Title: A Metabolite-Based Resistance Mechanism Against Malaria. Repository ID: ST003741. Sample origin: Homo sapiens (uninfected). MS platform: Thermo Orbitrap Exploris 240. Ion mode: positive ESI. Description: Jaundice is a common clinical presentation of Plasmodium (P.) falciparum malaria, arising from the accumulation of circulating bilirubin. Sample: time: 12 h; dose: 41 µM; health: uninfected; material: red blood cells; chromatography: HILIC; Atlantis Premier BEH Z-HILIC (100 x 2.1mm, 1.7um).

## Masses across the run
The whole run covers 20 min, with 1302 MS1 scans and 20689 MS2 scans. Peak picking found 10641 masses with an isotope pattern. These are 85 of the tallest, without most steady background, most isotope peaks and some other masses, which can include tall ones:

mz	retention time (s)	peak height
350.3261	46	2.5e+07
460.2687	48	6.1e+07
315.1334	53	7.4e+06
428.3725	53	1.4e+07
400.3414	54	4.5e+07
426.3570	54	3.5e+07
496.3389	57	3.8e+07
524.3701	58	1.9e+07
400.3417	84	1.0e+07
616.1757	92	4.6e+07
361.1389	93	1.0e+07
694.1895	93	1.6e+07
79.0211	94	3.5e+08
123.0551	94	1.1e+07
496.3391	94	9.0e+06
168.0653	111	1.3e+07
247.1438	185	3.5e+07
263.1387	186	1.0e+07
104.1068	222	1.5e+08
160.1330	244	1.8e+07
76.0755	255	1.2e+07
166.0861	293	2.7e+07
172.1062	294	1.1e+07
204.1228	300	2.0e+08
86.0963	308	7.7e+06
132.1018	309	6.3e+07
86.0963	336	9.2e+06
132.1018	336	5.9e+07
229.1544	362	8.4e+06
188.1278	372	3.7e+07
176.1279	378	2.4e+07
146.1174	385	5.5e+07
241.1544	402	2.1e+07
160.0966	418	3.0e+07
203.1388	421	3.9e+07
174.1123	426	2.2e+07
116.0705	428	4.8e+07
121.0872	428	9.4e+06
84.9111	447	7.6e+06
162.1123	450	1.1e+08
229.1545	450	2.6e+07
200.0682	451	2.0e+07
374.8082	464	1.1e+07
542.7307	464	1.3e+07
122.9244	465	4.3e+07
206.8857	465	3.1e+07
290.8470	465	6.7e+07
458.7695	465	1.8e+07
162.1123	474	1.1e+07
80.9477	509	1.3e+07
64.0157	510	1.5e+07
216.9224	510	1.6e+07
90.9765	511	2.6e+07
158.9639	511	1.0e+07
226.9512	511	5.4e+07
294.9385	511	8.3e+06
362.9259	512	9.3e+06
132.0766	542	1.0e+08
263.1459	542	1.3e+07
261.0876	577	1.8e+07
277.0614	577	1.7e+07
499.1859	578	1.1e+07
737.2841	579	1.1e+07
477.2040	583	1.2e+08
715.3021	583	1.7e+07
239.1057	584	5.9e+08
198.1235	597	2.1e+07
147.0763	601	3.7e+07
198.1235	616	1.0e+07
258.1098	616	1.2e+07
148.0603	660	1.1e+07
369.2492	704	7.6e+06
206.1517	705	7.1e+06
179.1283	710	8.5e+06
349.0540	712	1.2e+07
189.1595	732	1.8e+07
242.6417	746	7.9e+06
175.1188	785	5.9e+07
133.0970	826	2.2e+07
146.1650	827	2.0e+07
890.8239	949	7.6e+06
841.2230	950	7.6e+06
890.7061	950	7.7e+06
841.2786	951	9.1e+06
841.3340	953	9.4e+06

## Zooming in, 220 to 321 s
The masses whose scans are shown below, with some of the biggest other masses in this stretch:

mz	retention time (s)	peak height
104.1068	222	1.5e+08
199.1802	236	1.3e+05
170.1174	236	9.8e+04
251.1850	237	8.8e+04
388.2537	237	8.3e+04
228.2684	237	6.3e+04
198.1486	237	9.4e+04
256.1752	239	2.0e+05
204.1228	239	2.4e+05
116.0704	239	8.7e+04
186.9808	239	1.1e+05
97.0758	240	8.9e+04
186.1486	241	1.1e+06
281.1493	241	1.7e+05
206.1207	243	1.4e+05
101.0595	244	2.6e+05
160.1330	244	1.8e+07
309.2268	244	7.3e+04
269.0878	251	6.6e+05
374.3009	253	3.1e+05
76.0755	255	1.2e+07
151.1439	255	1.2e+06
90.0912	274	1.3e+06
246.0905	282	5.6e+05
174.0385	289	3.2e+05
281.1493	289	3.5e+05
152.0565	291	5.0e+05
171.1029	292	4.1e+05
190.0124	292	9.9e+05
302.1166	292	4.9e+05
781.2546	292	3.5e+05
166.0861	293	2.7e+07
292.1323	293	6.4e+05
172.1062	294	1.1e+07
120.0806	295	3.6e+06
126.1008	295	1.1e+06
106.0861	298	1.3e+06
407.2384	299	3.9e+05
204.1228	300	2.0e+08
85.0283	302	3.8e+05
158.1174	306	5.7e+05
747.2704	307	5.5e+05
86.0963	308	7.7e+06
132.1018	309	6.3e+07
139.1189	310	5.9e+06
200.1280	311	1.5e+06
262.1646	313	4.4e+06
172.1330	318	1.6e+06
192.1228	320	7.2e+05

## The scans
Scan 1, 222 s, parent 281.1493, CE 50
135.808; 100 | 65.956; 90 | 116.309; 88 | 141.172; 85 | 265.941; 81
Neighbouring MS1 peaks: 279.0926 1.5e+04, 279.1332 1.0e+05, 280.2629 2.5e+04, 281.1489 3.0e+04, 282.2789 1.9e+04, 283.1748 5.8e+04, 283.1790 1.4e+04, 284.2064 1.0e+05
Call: Best ion formula, uncertain: C14H21N2O4+. This ion alone may not settle the call. Some main peaks are unassigned, so the spectrum may be mixed.

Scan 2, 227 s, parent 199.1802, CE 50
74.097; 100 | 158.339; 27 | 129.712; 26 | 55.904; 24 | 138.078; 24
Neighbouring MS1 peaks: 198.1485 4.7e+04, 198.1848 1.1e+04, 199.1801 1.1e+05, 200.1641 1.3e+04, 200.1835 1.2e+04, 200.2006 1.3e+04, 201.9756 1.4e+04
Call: Ion formula C11H23N2O+; adduct and structure open. Some main peaks are unassigned, so the spectrum may be mixed.

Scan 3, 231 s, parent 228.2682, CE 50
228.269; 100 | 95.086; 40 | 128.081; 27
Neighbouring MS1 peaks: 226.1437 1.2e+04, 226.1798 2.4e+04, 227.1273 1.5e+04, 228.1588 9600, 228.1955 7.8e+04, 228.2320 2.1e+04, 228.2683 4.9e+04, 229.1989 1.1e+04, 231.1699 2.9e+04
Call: Ion formula C15H34N+; adduct and structure open. A better scan would help confirm this. The spectrum may be mixed.

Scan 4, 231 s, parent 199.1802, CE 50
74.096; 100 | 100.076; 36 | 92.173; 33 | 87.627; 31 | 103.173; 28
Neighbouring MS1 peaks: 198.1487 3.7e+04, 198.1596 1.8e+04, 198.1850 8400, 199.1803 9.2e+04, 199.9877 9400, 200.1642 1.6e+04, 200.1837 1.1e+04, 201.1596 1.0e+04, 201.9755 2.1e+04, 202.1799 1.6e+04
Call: Ion C11H23N2O+, likely [M+H]+ of C11H22N2O; structure open. Estimated probability 0.89. Class: Organic carbonic acids and derivatives.
Ranked candidates for C11H22N2O [M+H]+: 22% 3-cyclohexyl-1,1-diethylurea, CCN(CC)C(=O)NC1CCCCC1; 78% none of these
Peak formulas, by exact mass: 74.096 C4H12N+ (C7H11NO lost); 100.076 C5H10NO+ (C6H13N lost)

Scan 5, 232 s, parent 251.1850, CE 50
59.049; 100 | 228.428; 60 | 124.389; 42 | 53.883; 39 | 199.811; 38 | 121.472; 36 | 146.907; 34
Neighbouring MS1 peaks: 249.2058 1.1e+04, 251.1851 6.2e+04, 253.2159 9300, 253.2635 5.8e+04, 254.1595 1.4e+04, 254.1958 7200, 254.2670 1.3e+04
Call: Best ion formula, uncertain: C12H27O5+. Some main peaks are unassigned, so the spectrum may be mixed.

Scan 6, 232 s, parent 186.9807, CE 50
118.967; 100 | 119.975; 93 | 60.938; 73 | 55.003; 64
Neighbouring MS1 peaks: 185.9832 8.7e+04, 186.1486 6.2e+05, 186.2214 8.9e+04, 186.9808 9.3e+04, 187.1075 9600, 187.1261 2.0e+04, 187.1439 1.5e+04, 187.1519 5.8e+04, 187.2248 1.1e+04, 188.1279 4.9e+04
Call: Reads as inorganic or metal-containing ion. Estimated probability 0.65. The spectrum may be mixed.

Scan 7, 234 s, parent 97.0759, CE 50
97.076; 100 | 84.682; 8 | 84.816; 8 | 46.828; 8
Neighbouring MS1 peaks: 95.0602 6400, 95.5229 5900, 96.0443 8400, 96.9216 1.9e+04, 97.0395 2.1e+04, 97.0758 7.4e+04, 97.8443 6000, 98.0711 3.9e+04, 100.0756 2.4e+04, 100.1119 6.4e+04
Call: Ion formula C5H9N2+; adduct and structure open. A better scan would help confirm this.

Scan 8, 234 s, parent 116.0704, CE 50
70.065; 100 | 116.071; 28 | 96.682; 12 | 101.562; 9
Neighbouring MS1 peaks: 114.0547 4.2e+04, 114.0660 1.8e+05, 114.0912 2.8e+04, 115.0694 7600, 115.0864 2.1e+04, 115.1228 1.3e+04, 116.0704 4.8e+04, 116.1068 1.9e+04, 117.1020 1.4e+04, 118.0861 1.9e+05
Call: Likely Proline, O=C(O)C1CCCN1 (C5H9NO2, [M+H]+). Estimated probability 0.89. Class: Carboxylic acids and derivatives. A better scan would help confirm this.
Ranked candidates for C5H9NO2 [M+H]+: 89% Proline, O=C(O)C1CCCN1; 11% none of these
Peak formulas, by exact mass: 70.065 C4H8N+ pyrrolinium (proline/pyrrolidine immonium); 116.071 precursor

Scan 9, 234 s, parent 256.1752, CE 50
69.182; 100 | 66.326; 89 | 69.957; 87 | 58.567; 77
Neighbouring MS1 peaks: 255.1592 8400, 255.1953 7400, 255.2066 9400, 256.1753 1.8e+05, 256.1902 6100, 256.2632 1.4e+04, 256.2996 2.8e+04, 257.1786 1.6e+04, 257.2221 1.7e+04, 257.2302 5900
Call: Best ion formula, uncertain: C10H26NO6+. This ion alone may not settle the call. Some main peaks are unassigned, so the spectrum may be mixed.

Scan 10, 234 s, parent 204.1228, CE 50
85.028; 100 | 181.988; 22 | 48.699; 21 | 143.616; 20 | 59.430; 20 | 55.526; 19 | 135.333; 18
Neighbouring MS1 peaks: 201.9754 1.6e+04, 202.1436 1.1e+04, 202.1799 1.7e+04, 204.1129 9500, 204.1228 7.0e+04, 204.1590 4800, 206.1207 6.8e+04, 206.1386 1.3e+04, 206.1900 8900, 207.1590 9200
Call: Ion formula C9H18NO4+; adduct and structure open. A better scan would help confirm this. Some main peaks are unassigned, so the spectrum may be mixed.

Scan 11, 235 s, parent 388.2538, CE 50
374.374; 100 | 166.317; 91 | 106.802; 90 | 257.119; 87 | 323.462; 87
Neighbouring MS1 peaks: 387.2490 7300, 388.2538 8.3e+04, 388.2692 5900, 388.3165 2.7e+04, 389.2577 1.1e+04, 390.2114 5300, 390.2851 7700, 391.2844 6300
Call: Best ion formula, uncertain: C16H38NO9+. A better scan would help confirm this. Some main peaks are unassigned, so the spectrum may be mixed.

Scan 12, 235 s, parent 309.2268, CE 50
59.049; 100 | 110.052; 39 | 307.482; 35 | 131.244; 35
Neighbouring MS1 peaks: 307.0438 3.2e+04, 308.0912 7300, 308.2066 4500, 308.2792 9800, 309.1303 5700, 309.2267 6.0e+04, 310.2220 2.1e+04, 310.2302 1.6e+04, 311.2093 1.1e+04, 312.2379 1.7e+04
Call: Ion formula C15H33O6+; adduct and structure open. A better scan would help confirm this. Some main peaks are unassigned, so the spectrum may be mixed.

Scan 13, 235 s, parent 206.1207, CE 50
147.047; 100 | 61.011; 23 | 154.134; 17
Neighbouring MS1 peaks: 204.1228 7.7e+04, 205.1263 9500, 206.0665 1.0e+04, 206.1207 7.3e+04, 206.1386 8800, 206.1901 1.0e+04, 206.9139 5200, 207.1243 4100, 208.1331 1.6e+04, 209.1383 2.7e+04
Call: Best ion formula, uncertain: C9H20NO2S+. Estimated probability 0.64.
Peak formulas, by exact mass: 61.011 C2H5S+ (C7H15NO2 lost); 147.047 C6H11O2S+ (C3H9N lost)

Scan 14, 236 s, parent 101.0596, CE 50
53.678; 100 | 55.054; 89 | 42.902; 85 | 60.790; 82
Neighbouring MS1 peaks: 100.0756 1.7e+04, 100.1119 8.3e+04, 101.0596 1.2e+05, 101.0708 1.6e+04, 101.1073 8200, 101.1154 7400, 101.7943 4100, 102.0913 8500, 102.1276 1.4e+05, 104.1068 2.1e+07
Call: Ion formula C5H9O2+; adduct and structure open. A better scan would help confirm this. Some main peaks are unassigned, so the spectrum may be mixed.

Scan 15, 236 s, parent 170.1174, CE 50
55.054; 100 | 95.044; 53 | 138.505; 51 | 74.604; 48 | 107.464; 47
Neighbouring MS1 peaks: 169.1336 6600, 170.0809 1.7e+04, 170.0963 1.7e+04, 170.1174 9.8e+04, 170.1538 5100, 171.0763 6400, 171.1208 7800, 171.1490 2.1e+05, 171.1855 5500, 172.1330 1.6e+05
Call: Ion formula C9H16NO2+; adduct and structure open. A better scan would help confirm this. Some main peaks are unassigned, so the spectrum may be mixed.

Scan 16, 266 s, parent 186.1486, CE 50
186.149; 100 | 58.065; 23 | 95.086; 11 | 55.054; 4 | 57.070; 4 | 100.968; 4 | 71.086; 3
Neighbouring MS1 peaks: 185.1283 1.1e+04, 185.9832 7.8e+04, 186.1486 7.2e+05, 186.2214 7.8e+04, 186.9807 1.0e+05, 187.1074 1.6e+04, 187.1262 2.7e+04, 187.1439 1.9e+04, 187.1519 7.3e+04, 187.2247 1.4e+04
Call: Ion formula C10H20NO2+; adduct and structure open. Estimated probability 1.00.
Peak formulas, by exact mass: 55.054 C4H7+ (C6H13NO2 lost); 57.070 C4H9+ (C6H11NO2 lost); 58.065 C3H8N+ (C7H12O2 lost); 71.086 C5H11+ (C5H9NO2 lost); 95.086 C7H11+ (C3H9NO2 lost); 186.149 precursor

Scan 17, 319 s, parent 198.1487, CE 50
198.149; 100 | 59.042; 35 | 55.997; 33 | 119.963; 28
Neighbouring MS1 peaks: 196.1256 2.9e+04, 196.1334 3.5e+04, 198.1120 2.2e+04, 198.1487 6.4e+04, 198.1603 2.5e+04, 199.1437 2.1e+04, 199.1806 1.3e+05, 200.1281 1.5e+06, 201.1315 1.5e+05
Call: Best ion formula, uncertain: C11H20NO2+.

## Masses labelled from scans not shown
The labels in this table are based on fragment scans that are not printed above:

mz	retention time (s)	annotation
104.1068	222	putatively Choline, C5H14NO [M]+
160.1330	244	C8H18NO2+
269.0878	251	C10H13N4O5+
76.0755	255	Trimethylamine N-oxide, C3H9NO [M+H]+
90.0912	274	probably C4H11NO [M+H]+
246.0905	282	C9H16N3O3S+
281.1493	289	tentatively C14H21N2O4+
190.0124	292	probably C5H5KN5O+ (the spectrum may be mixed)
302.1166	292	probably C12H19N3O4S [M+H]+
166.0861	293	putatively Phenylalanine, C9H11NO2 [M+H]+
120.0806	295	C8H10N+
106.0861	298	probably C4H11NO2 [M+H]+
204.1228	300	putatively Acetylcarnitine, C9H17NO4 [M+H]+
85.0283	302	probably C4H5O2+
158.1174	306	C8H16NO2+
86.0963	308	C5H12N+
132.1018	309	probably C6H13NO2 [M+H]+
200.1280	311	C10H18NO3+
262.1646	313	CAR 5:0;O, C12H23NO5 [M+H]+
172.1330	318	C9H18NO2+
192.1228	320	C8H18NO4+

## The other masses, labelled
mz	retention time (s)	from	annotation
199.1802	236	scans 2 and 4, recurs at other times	probably C11H22N2O [M+H]+ (perhaps background, or a peak's tail)
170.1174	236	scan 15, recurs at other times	probably C9H16NO2+ (the spectrum may be mixed) (perhaps background, or a peak's tail)
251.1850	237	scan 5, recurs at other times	tentatively C12H27O5+ (the spectrum may be mixed) (perhaps background, or a peak's tail)
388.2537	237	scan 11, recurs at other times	tentatively C16H38NO9+ (the spectrum may be mixed) (perhaps background, or a peak's tail)
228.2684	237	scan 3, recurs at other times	probably C15H34N+ (the spectrum may be mixed) (perhaps background, or a peak's tail)
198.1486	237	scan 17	tentatively C11H20NO2+
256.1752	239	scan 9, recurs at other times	tentatively C10H26NO6+ (the spectrum may be mixed) (perhaps background, or a peak's tail)
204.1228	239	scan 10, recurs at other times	probably C9H18NO4+ (the spectrum may be mixed) (perhaps background, or a peak's tail)
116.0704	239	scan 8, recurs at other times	likely Proline, C5H9NO2 [M+H]+ (perhaps background, or a peak's tail)
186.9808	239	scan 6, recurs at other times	probably an inorganic or metal-containing ion (perhaps background, or a peak's tail)
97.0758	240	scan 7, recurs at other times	probably C5H9N2+ (perhaps background, or a peak's tail)
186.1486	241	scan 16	C10H20NO2+
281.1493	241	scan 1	tentatively C14H21N2O4+ (the spectrum may be mixed)
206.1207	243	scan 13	tentatively C9H20NO2S+
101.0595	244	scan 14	probably C5H9O2+ (the spectrum may be mixed)
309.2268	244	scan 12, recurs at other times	probably C15H33O6+ (the spectrum may be mixed) (perhaps background, or a peak's tail)
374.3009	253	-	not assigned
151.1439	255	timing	probably [2M+H]+ of the molecule that gives 76.0755 (Trimethylamine N-oxide)
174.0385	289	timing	probably [M+Na]+ of the molecule that gives 190.0124 (C5H5N5O)
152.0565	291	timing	probably [M+H]+ of the molecule that gives 190.0124 (C5H5N5O)
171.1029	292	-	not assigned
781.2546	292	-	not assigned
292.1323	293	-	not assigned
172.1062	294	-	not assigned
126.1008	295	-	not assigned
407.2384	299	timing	probably [2M+H]+ of the molecule that gives 204.1228 (putatively Acetylcarnitine)
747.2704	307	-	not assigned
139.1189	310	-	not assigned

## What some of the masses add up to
- At 255 s, 2 masses probably come from one molecule, Trimethylamine N-oxide (C3H9NO): 76.0755 [M+H]+ and 151.1439 [2M+H]+.
- At 292 s, 3 masses probably come from one molecule, C5H5N5O: 190.0124 [M+K]+, 152.0565 [M+H]+ and 174.0385 [M+Na]+.
- At 300 s, 2 masses probably come from one molecule, putatively Acetylcarnitine (C9H17NO4): 204.1228 [M+H]+ and 407.2384 [2M+H]+.